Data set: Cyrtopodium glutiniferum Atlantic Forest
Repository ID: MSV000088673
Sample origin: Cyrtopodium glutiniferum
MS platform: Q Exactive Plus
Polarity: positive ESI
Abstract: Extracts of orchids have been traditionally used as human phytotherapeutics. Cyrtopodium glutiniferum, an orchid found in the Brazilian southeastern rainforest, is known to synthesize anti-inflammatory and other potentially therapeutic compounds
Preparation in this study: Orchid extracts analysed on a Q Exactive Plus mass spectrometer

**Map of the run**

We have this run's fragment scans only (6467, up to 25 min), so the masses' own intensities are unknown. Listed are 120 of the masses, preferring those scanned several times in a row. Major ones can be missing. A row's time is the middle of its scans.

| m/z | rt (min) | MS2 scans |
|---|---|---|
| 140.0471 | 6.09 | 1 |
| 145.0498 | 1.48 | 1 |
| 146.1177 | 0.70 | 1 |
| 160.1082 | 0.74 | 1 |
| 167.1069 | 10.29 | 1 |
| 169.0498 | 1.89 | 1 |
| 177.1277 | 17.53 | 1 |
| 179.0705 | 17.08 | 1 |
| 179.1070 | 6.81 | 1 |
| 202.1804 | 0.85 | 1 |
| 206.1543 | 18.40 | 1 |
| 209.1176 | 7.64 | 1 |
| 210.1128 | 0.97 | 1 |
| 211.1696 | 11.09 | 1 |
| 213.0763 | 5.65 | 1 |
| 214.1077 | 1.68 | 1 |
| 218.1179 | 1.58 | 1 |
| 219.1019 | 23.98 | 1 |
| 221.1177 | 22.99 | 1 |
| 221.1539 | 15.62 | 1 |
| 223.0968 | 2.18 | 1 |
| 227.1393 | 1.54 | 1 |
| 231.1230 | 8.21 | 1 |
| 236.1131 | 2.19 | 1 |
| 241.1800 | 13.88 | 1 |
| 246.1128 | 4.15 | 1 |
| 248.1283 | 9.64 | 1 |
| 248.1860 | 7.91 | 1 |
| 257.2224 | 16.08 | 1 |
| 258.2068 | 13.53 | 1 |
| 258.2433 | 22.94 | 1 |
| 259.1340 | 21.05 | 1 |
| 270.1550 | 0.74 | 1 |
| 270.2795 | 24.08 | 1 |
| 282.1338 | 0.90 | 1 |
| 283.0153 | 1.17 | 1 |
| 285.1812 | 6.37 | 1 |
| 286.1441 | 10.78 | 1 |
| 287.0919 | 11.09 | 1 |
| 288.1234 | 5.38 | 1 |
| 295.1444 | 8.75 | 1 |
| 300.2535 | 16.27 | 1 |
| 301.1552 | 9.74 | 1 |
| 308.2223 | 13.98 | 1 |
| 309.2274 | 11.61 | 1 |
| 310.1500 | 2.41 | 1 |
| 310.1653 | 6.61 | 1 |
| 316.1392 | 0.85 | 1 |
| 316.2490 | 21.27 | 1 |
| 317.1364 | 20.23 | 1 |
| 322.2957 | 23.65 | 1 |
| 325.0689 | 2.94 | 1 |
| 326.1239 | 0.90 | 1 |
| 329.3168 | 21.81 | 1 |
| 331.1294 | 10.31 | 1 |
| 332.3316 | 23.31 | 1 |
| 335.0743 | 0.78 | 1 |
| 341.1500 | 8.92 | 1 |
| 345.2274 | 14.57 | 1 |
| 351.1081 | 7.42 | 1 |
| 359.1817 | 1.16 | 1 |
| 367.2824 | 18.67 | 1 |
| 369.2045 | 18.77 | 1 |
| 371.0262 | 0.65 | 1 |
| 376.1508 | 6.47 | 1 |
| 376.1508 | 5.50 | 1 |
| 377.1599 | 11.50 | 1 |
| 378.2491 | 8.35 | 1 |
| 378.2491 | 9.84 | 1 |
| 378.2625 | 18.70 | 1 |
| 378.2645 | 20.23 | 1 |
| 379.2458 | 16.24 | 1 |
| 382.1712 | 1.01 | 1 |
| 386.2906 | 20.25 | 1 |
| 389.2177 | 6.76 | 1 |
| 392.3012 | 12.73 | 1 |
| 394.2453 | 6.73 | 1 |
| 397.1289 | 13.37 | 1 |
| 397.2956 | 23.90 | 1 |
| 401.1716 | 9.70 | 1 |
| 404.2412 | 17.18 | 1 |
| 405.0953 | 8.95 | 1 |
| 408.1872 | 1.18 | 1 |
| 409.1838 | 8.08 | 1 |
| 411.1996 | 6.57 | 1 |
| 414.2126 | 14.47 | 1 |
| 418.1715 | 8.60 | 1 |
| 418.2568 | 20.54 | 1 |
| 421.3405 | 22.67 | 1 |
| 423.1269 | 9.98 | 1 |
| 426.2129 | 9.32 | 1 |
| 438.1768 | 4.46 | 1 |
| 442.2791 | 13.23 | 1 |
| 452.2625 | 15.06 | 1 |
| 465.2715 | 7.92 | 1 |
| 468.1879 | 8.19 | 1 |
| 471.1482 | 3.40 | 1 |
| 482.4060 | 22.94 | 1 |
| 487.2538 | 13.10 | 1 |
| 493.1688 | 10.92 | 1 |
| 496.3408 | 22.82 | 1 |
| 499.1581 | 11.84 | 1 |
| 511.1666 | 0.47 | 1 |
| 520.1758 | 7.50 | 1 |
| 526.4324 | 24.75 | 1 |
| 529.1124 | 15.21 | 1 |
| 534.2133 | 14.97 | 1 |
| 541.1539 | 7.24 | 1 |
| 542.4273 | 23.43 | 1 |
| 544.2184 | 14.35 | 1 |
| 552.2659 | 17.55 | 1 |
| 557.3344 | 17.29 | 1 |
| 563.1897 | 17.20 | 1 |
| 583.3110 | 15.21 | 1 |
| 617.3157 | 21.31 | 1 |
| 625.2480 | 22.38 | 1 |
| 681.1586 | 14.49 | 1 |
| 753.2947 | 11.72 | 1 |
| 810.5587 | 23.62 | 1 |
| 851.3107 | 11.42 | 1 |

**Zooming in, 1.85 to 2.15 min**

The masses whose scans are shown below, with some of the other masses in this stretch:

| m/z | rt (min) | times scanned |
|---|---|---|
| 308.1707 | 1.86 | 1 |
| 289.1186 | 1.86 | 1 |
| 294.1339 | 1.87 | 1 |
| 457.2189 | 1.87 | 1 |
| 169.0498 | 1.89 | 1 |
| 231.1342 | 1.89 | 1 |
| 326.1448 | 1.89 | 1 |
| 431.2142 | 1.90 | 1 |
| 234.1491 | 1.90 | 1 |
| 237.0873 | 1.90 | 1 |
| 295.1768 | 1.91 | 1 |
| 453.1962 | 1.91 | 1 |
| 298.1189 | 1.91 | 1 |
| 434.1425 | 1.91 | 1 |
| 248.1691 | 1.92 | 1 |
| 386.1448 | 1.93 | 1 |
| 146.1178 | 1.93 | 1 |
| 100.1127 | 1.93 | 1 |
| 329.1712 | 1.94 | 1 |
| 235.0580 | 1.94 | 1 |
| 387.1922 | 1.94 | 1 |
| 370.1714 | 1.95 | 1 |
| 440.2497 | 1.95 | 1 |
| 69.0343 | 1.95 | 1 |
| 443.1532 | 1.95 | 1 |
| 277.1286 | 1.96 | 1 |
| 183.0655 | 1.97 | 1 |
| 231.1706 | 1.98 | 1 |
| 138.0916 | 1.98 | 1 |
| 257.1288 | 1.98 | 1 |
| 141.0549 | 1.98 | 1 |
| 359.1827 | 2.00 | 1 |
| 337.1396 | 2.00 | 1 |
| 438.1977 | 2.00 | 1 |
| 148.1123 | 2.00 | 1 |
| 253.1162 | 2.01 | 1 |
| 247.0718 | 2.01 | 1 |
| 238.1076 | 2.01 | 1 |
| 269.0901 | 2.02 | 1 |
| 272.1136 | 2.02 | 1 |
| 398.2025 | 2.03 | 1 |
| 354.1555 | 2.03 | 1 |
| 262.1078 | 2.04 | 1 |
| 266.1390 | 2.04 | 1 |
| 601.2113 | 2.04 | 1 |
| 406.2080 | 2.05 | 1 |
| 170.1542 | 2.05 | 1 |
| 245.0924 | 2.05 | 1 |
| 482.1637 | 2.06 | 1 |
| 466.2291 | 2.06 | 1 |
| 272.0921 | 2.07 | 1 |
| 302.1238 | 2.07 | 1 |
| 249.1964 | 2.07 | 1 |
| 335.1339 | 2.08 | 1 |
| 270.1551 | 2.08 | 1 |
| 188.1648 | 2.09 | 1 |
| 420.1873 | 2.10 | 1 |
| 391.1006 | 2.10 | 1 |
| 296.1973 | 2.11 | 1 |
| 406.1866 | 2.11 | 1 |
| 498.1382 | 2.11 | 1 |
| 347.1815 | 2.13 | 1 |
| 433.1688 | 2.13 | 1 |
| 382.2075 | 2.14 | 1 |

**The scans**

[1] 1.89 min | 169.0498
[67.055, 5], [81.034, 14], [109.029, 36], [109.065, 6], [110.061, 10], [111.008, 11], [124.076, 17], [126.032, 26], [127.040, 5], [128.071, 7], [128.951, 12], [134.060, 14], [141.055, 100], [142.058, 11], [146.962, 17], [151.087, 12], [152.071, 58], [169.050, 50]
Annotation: Ion formula C8H9O4+; adduct and structure open. Possibly formed in the source.
Peak formulas, by exact mass: 67.055 C5H7+ (loss of C3H2O4); 81.034 C5H5O+ (loss of C3H4O3); 109.029 C6H5O2+ (loss of C2H4O2); 111.008 C5H3O3+ (loss of C3H6O); 126.032 C6H6O3+•; 127.040 C6H7O3+ (loss of C2H2O); 141.055 C7H9O3+ (loss of CO); 169.050 C8H9O4+ precursor

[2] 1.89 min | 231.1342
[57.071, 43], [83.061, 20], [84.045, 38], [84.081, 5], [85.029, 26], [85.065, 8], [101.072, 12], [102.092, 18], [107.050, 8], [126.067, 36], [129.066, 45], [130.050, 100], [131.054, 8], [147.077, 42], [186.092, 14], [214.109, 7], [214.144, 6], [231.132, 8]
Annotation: C10H19N2O4+; most likely C10H18N2O4 as [M+H]+. No structure assigned. Class: Carboxylic acids and derivatives.
Chance of each structure for C10H18N2O4 [M+H]+: valerylglutamine, CCCCC(=O)NC(CCC(N)=O)C(=O)O (21%); isovalerylglutamine, CC(C)CC(=O)NC(CCC(N)=O)C(=O)O (6%); not listed (73%)
Peak formulas, by exact mass: 57.071 C4H9+ (loss of C6H10N2O4); 83.061 C4H7N2+ (loss of C6H12O4); 84.045 C4H6NO+ (loss of C6H13NO3); 84.081 C5H10N+ (loss of C5H9NO4); 85.029 C4H5O2+ (loss of C6H14N2O2); 85.065 C5H9O+ (loss of C5H10N2O3); 101.072 C4H9N2O+ (loss of C6H10O3); 102.092 C5H12NO+ (loss of C5H7NO3); 107.050 C7H7O+; 129.066 C5H9N2O2+ (loss of C5H10O2); 130.050 C5H8NO3+ (loss of C5H11NO); 147.077 C5H11N2O3+ (loss of C5H8O); 214.109 C10H16NO4+ (loss of NH3)

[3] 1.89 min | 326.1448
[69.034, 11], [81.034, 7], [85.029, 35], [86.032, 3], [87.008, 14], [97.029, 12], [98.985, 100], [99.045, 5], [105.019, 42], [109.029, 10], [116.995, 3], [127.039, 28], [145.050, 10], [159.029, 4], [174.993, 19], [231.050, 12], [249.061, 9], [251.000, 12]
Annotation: C12H24NO9+; most likely C12H20O9 as [M+NH4]+. No structure assigned. Class: Organooxygen compounds.
Chance of each structure for C12H20O9 [M+NH4]+: CC(C)OC1OC(COC(=O)CC(=O)O)C(O)C(O)C1O (in silico) (15%); CCCOC1OC(COC(=O)CC(=O)O)C(O)C(O)C1O (in silico) (6%); not listed (79%)
Peak formulas, by exact mass: 69.034 C4H5O+; 81.034 C5H5O+; 85.029 C4H5O2+; 87.008 C3H3O3+; 97.029 C5H5O2+; 99.045 C5H7O2+; 105.019 C3H5O4+; 109.029 C6H5O2+; 127.039 C6H7O3+; 145.050 C6H9O4+ (loss of C6H15NO5); 159.029 C6H7O5+; 231.050 C9H11O7+; 249.061 C9H13O8+

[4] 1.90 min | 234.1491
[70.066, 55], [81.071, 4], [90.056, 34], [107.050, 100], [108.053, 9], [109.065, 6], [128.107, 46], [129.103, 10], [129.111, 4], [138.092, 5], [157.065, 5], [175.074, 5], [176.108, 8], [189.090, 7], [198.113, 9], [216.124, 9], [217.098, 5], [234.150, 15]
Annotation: Ion formula C14H20NO2+; adduct and structure open.
Peak formulas, by exact mass: 70.066 C4H8N+ (loss of C10H12O2); 81.071 C6H9+ (loss of C8H11NO2); 90.056 C3H8NO2+ (loss of C11H12); 107.050 C7H7O+ (loss of C7H13NO); 109.065 C7H9O+ (loss of C7H11NO); 128.107 C7H14NO+ (loss of C7H6O); 138.092 C8H12NO+ (loss of C6H8O); 157.065 C11H9O+; 176.108 C11H14NO+ (loss of C3H6O); 234.150 C14H20NO2+ precursor

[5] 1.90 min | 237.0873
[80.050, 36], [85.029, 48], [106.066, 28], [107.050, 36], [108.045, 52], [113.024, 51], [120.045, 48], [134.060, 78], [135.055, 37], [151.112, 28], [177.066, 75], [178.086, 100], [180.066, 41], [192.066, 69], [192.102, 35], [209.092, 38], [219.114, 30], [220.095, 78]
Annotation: Best ion formula, uncertain: C11H13N2O4+.
Peak formulas, by exact mass: 80.050 C5H6N+ (loss of C6H7NO4); 85.029 C4H5O2+ (loss of C7H8N2O2); 106.066 C7H8N+ (loss of C4H5NO4); 107.050 C7H7O+ (loss of C4H6N2O3); 108.045 C6H6NO+ (loss of C5H7NO3); 113.024 C5H5O3+ (loss of C6H8N2O); 120.045 C7H6NO+ (loss of C4H7NO3); 134.060 C8H8NO+ (loss of C3H5NO3); 135.055 C7H7N2O+ (loss of C4H6O3); 177.066 C9H9N2O2+ (loss of C2H4O2); 178.086 C10H12NO2+ (loss of CHNO2); 180.066 C9H10NO3+ (loss of C2H3NO); 192.066 C10H10NO3+ (loss of CH3NO)

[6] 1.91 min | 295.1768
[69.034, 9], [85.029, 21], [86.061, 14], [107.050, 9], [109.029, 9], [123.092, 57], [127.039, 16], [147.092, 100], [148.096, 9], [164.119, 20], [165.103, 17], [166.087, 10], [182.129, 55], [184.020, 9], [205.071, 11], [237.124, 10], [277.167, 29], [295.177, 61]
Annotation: Formula only (level 4): C14H22N4O3, [M+H]+.
Peak formulas, by exact mass: 69.034 C4H5O+; 85.029 C4H5O2+; 86.061 C4H8NO+; 107.050 C7H7O+ (loss of C7H16N4O2); 109.029 C6H5O2+ (loss of C8H18N4O); 123.092 C7H11N2+ (loss of C7H12N2O3); 127.039 C6H7O3+ (loss of C8H16N4); 147.092 C9H11N2+ (loss of C5H12N2O3); 164.119 C9H14N3+ (loss of C5H9NO3); 165.103 C9H13N2O+ (loss of C5H10N2O2); 166.087 C9H12NO2+ (loss of C5H11N3O); 182.129 C9H16N3O+ (loss of C5H7NO2); 237.124 C12H17N2O3+ (loss of C2H6N2); 277.167 C14H21N4O2+ (loss of H2O); 295.177 C14H23N4O3+ precursor

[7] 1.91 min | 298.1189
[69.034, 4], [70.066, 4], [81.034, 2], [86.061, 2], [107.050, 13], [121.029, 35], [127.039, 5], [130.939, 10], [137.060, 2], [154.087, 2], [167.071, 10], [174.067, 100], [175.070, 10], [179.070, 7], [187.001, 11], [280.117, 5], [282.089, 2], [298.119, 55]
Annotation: Formula candidates: C16H16N3O3+, score 0.75. Top candidate: [M+H]+ of C16H15N3O3. Assuming C16H16N3O3+: fragments: 179.070 C10H11O3+, 174.067 C9H8N3O+, 167.071 C9H11O3+, 127.039 C6H7O3+, 121.029 C7H5O2+, 107.050 C7H7O+, 70.066 C4H8N+, 69.034 C4H5O+. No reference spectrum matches.

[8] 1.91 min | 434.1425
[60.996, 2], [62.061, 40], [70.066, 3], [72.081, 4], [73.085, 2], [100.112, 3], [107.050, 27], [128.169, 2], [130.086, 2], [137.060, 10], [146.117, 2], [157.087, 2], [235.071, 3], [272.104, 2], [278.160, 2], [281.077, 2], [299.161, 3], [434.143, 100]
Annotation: Best ion formula, uncertain: C19H25NNaO9+. Another ion of the same compound would help confirm this.
Peak formulas, by exact mass: 62.061 C2H8NO+; 70.066 C4H8N+; 72.081 C4H10N+; 100.112 C6H14N+; 107.050 C7H7O+; 130.086 C6H12NO2+; 137.060 C8H9O2+; 157.087 C8H13O3+; 434.143 C19H25NNaO9+ precursor

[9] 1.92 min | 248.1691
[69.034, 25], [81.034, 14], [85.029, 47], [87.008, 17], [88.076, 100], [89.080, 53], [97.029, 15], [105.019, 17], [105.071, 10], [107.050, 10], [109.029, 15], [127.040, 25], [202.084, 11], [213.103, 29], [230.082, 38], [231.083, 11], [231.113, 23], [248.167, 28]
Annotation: Small ions: 88.076 C4H10NO+. No confident formula. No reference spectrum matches.

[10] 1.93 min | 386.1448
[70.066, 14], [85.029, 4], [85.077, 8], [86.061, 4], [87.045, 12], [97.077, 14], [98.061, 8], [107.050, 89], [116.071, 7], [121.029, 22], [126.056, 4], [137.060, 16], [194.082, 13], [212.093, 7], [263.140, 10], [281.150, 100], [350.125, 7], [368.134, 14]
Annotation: Neutral losses: H2O to 368.134. Small ions: 137.060 C8H9O2+, 116.071 C5H10NO2+, 107.050 C7H7O+, 98.061 C5H8NO+, 97.077 C5H9N2+, 87.045 C4H7O2+, 85.077 C4H9N2+, 70.066 C4H8N+. No confident formula. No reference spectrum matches.

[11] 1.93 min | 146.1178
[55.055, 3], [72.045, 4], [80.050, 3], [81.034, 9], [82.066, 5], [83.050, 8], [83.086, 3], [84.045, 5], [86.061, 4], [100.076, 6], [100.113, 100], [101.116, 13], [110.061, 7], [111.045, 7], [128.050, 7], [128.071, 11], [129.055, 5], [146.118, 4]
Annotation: Ion formula C7H16NO2+; adduct and structure open.
Peak formulas, by exact mass: 72.045 C3H6NO+ (loss of C4H10O); 82.066 C5H8N+; 83.050 C5H7O+; 84.045 C4H6NO+; 86.061 C4H8NO+ (loss of C3H8O); 100.076 C5H10NO+ (loss of C2H6O); 100.113 C6H14N+ (loss of CH2O2); 146.118 C7H16NO2+ precursor

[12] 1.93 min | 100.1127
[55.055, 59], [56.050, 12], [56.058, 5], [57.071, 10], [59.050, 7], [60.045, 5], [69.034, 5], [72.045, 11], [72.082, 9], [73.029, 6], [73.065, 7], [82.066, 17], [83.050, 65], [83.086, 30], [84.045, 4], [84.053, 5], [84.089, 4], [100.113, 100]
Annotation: C6H14N+; most likely C6H13N as [M+H]+. No structure assigned.
Peak formulas, by exact mass: 55.055 C4H7+ (loss of C2H7N); 56.050 C3H6N+ (loss of C3H8); 57.071 C4H9+ (loss of C2H5N); 72.082 C4H10N+ (loss of C2H4); 83.086 C6H11+ (loss of NH3); 100.113 C6H14N+ precursor

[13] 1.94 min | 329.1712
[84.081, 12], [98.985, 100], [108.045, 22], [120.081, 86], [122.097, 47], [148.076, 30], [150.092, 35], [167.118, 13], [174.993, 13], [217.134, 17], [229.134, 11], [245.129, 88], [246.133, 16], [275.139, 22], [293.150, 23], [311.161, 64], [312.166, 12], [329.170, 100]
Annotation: Neutral losses: H2O to 311.161, 2 H2O to 293.150, C6H10O5 to 167.118. Small ions: 167.118 C9H15N2O+, 150.092 C9H12NO+, 148.076 C9H10NO+, 122.097 C8H12N+, 120.081 C8H10N+, 108.045 C6H6NO+, 84.081 C5H10N+. Commonly read as 120.081 (phenylalanine immonium), though other structures fit. No confident formula. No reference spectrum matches.

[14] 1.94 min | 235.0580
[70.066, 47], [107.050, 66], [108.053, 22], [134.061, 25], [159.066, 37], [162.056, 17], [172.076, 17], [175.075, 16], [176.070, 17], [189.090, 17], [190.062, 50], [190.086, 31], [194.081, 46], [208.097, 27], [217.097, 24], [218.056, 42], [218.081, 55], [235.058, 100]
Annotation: Small ions: 159.066 C7H11O4+, 107.050 C7H7O+. No confident formula. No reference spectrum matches.

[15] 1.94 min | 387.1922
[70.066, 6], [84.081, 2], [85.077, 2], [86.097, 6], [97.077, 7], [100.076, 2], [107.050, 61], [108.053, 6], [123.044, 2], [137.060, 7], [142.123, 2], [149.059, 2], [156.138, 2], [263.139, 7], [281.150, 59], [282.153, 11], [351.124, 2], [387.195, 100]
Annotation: Formula candidates: C21H27N2O5+, score 0.59. Top candidate: [M+H]+ of C21H26N2O5. Assuming C21H27N2O5+: fragments: 281.150 C14H21N2O4+, 137.060 C8H9O2+, 107.050 C7H7O+, 97.077 C5H9N2+, 86.097 C5H12N+, 84.081 C5H10N+, 70.066 C4H8N+. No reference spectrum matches.

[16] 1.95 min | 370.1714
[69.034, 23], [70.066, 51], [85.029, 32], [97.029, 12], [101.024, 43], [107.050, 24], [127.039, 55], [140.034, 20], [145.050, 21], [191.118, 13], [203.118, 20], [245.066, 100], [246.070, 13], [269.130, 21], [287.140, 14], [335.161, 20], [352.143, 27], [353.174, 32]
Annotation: Ion formula C14H28NO10+; adduct and structure open. This scan alone may not settle the call.
Peak formulas, by exact mass: 69.034 C4H5O+; 85.029 C4H5O2+; 97.029 C5H5O2+; 101.024 C4H5O3+; 107.050 C7H7O+; 127.039 C6H7O3+; 145.050 C6H9O4+

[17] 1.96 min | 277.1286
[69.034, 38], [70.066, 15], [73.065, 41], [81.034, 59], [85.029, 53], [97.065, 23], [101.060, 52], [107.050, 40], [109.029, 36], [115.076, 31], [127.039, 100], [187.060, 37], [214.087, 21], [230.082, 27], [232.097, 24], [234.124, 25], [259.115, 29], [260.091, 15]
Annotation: Neutral losses: HNCO to 234.124, C6H10O5 to 115.076, C6H12O6 to 97.065. Small ions: 127.039 C6H7O3+, 115.076 C6H11O2+, 101.060 C5H9O2+, 97.065 C6H9O+, 85.029 C4H5O2+, 81.034 C5H5O+, 73.065 C4H9O+, 69.034 C4H5O+. No confident formula. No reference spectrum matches.

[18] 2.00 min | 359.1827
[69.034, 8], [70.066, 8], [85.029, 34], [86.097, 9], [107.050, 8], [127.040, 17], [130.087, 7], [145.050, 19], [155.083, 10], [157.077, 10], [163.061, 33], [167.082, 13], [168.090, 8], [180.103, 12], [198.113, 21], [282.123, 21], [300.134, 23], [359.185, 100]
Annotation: Formula candidates: C16H27N2O7+, score 0.54. Top candidate: [M+H]+ of C16H26N2O7. Assuming C16H27N2O7+: assigned product ions: 198.113 C10H16NO3+, 180.103 C10H14NO2+, 167.082 C8H11N2O2+, 163.061 C6H11O5+, 157.077 C10H9N2+, 155.083 C7H11N2O2+, 145.050 C6H9O4+, 130.087 C6H12NO2+, 127.040 C6H7O3+, 107.050 C7H7O+, 86.097 C5H12N+, 85.029 C4H5O2+, 70.066 C4H8N+, 69.034 C4H5O+. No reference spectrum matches.

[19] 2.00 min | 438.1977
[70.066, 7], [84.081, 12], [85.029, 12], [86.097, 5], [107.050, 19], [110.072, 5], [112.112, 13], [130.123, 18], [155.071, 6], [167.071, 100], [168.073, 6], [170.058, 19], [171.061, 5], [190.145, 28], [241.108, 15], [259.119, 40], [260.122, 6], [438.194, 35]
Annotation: Ion formula C18H32NO11+; adduct and structure open.
Peak formulas, by exact mass: 85.029 C4H5O2+; 107.050 C7H7O+; 155.071 C8H11O3+; 167.071 C9H11O3+; 170.058 C8H10O4+•; 190.145 C9H20NO3+; 241.108 C12H17O5+ (loss of C6H15NO6); 259.119 C12H19O6+ (loss of C6H13NO5); 438.194 C18H32NO11+ precursor

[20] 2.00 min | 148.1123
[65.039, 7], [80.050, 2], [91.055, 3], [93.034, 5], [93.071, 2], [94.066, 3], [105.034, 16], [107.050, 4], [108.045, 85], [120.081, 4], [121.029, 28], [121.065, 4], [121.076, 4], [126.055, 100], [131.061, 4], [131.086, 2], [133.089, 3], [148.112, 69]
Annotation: Best ion formula, uncertain: C10H14N+. Some main peaks are unassigned, so the spectrum may be mixed.

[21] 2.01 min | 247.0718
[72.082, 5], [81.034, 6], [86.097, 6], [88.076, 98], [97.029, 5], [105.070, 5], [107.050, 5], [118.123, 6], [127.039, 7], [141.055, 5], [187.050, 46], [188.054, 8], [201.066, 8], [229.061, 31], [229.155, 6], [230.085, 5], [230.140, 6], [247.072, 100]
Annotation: Neutral losses: H2O to 229.061, C2H4O2 to 187.050. Small ions: 141.055 C7H9O3+, 127.039 C6H7O3+, 105.070 C8H9+, 97.029 C5H5O2+, 81.034 C5H5O+. No confident formula. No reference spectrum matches.

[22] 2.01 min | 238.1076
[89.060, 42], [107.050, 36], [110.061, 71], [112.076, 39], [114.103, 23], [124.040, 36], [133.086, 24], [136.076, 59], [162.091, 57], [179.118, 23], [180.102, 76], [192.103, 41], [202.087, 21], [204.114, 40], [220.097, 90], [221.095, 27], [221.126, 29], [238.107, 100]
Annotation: Neutral losses: H2O to 220.097, 2 H2O to 202.087, CH2O2 to 192.103. Small ions: 136.076 C8H10NO+, 124.040 C6H6NO2+, 114.103 C5H12N3+, 112.076 C6H10NO+, 110.061 C6H8NO+, 107.050 C7H7O+, 89.060 C4H9O2+. Commonly read as 136.076 (tyrosine immonium), 89.060 (polyethylene glycol unit), though other structures fit. No confident formula. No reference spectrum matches.

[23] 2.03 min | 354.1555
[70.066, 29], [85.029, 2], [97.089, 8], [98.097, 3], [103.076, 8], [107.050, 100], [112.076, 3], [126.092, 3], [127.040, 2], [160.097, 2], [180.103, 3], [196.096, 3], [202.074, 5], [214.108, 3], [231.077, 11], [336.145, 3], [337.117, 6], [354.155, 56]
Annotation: Best ion formula, uncertain: C17H24NO7+.
Peak formulas, by exact mass: 70.066 C4H8N+; 103.076 C5H11O2+; 107.050 C7H7O+; 354.155 C17H24NO7+ precursor

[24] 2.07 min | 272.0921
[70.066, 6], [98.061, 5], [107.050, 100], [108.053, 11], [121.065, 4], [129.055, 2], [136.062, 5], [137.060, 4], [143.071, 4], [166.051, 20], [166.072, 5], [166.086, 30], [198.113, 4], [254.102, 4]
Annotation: C15H14NO4+; most likely C15H13NO4 as [M+H]+. No structure assigned.
Peak formulas, by exact mass: 70.066 C4H8N+; 98.061 C5H8NO+ (loss of C10H6O3); 107.050 C7H7O+ (loss of C8H7NO3); 137.060 C8H9O2+ (loss of C7H5NO2); 166.051 C8H8NO3+ (loss of C7H6O)

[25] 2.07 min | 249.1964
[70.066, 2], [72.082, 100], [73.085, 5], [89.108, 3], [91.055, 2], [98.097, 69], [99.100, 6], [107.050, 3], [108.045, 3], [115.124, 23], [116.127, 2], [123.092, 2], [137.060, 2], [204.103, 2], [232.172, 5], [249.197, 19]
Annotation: C15H25N2O+; most likely C15H24N2O as [M+H]+. No structure assigned.
Peak formulas, by exact mass: 72.082 C4H10N+ (loss of C11H15NO); 98.097 C6H12N+ (loss of C9H13NO); 115.124 C6H15N2+ (loss of C9H10O); 249.197 C15H25N2O+ precursor

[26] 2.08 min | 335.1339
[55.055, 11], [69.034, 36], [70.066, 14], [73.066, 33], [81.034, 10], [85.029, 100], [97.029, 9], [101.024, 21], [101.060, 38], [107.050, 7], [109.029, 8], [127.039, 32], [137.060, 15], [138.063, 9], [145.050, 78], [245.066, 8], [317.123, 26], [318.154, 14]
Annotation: Formula only (level 4): ion C14H23O9+; adduct uncertain.
Peak formulas, by exact mass: 55.055 C4H7+; 69.034 C4H5O+; 73.066 C4H9O+; 81.034 C5H5O+; 85.029 C4H5O2+; 97.029 C5H5O2+; 101.024 C4H5O3+; 101.060 C5H9O2+; 107.050 C7H7O+; 109.029 C6H5O2+; 127.039 C6H7O3+; 137.060 C8H9O2+ (loss of C6H14O7); 145.050 C6H9O4+ (loss of C8H14O5); 245.066 C10H13O7+ (loss of C4H10O2)

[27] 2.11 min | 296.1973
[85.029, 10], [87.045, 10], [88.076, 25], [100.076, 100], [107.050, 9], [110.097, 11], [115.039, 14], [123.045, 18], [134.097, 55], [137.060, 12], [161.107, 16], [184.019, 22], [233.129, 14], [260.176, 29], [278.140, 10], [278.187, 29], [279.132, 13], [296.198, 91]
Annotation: Ion formula C15H26N3O3+; adduct and structure open.
Peak formulas, by exact mass: 85.029 C4H5O2+; 87.045 C4H7O2+; 88.076 C4H10NO+; 100.076 C5H10NO+ (loss of C10H16N2O2); 107.050 C7H7O+ (loss of C8H19N3O2); 110.097 C7H12N+ (loss of C8H14N2O3); 115.039 C5H7O3+ (loss of C10H19N3); 123.045 C7H7O2+ (loss of C8H19N3O); 134.097 C9H12N+ (loss of C6H14N2O3); 137.060 C8H9O2+ (loss of C7H17N3O); 161.107 C10H13N2+ (loss of C5H13NO3); 233.129 C13H17N2O2+; 260.176 C15H22N3O+ (loss of 2 H2O); 278.187 C15H24N3O2+ (loss of H2O); 296.198 C15H26N3O3+ precursor

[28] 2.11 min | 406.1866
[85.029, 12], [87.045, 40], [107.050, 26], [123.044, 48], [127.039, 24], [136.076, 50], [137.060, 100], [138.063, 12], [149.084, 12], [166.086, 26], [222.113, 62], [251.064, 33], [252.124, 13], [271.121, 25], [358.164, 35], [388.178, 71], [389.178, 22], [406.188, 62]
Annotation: Best ion formula, uncertain: C21H28NO7+.
Peak formulas, by exact mass: 85.029 C4H5O2+; 87.045 C4H7O2+; 107.050 C7H7O+; 123.044 C7H7O2+; 127.039 C6H7O3+; 136.076 C8H10NO+; 137.060 C8H9O2+; 149.084 C9H11NO+•; 166.086 C9H12NO2+; 222.113 C12H16NO3+ (loss of C9H12O4); 252.124 C13H18NO4+ (loss of C8H10O3); 271.121 C16H17NO3+•; 388.178 C21H26NO6+ (loss of H2O); 406.188 C21H28NO7+ precursor

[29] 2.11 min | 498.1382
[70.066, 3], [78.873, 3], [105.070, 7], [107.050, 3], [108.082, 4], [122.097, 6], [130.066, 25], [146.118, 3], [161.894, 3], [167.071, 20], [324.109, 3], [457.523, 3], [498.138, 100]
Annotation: Small ions: 130.066 C9H8N+, 122.097 C8H12N+, 108.082 C7H10N+, 107.050 C7H7O+, 105.070 C8H9+, 70.066 C4H8N+. Commonly read as 130.066 (indole methylene), though other structures fit. No confident formula. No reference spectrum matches.

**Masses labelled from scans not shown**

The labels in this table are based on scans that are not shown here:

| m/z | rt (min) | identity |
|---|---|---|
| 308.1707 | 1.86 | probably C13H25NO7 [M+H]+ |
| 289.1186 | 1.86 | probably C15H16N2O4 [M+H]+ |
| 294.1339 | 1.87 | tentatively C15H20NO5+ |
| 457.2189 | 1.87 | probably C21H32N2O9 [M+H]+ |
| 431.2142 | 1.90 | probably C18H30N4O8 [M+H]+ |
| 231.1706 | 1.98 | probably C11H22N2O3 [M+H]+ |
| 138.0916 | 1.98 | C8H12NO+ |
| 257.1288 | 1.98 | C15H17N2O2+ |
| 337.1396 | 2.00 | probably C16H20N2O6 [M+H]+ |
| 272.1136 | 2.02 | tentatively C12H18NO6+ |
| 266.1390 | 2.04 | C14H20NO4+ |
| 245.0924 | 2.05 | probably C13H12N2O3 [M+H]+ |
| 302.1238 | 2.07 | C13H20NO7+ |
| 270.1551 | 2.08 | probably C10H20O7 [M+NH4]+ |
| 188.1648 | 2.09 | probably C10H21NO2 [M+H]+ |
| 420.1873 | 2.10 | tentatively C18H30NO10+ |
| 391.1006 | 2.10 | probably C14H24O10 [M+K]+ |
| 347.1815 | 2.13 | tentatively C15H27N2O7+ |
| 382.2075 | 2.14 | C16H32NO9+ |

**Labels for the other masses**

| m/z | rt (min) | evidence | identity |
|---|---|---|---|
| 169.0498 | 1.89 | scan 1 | C8H9O4+ |
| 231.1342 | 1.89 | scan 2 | probably C10H18N2O4 [M+H]+ |
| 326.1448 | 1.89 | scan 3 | probably C12H20O9 [M+NH4]+ |
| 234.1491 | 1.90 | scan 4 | C14H20NO2+ |
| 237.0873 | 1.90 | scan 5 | tentatively C11H13N2O4+ |
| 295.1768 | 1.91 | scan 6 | probably C14H22N4O3 [M+H]+ |
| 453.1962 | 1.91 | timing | probably [M+Na]+ of the molecule that gives 431.2142 (C18H30N4O8) |
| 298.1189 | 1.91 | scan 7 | unknown |
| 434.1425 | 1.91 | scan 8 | tentatively C19H25NNaO9+ |
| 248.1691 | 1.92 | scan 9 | unknown |
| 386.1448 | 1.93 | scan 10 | unknown |
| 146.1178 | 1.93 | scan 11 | C7H16NO2+ |
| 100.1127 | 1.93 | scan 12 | probably C6H13N [M+H]+ |
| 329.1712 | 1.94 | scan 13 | unknown |
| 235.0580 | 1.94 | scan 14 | unknown |
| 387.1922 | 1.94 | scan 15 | unknown |
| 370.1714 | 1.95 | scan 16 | probably C14H28NO10+ |
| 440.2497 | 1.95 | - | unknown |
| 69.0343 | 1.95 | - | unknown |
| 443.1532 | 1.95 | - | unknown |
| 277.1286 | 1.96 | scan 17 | unknown |
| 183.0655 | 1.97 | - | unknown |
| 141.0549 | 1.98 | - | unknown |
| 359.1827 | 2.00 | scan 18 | unknown |
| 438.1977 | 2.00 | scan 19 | C18H32NO11+ |
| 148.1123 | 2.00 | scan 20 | tentatively C10H14N+ (the spectrum may be mixed) |
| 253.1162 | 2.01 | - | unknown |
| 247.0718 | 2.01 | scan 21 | unknown |
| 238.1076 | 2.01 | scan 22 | unknown |
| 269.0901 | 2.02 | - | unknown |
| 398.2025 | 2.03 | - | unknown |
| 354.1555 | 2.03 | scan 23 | tentatively C17H24NO7+ |
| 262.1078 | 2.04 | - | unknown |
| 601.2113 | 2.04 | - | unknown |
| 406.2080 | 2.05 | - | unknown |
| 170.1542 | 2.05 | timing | probably [M+H-H2O]+ of the molecule that gives 188.1648 (C10H21NO2) |
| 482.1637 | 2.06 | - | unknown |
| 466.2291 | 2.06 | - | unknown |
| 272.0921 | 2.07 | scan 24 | probably C15H13NO4 [M+H]+ |
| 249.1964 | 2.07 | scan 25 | probably C15H24N2O [M+H]+ |
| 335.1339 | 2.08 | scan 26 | C14H23O9+ |
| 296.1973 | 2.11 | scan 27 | C15H26N3O3+ |
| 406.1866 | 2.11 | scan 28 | tentatively C21H28NO7+ |
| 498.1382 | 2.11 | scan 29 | unknown |
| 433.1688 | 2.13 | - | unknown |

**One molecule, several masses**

- At 1.90 min, 2 masses probably come from one molecule, C18H30N4O8: 431.2142 [M+H]+ and 453.1962 [M+Na]+.
- At 2.09 min, 2 masses probably come from one molecule, C10H21NO2: 188.1648 [M+H]+ and 170.1542 [M+H-H2O]+.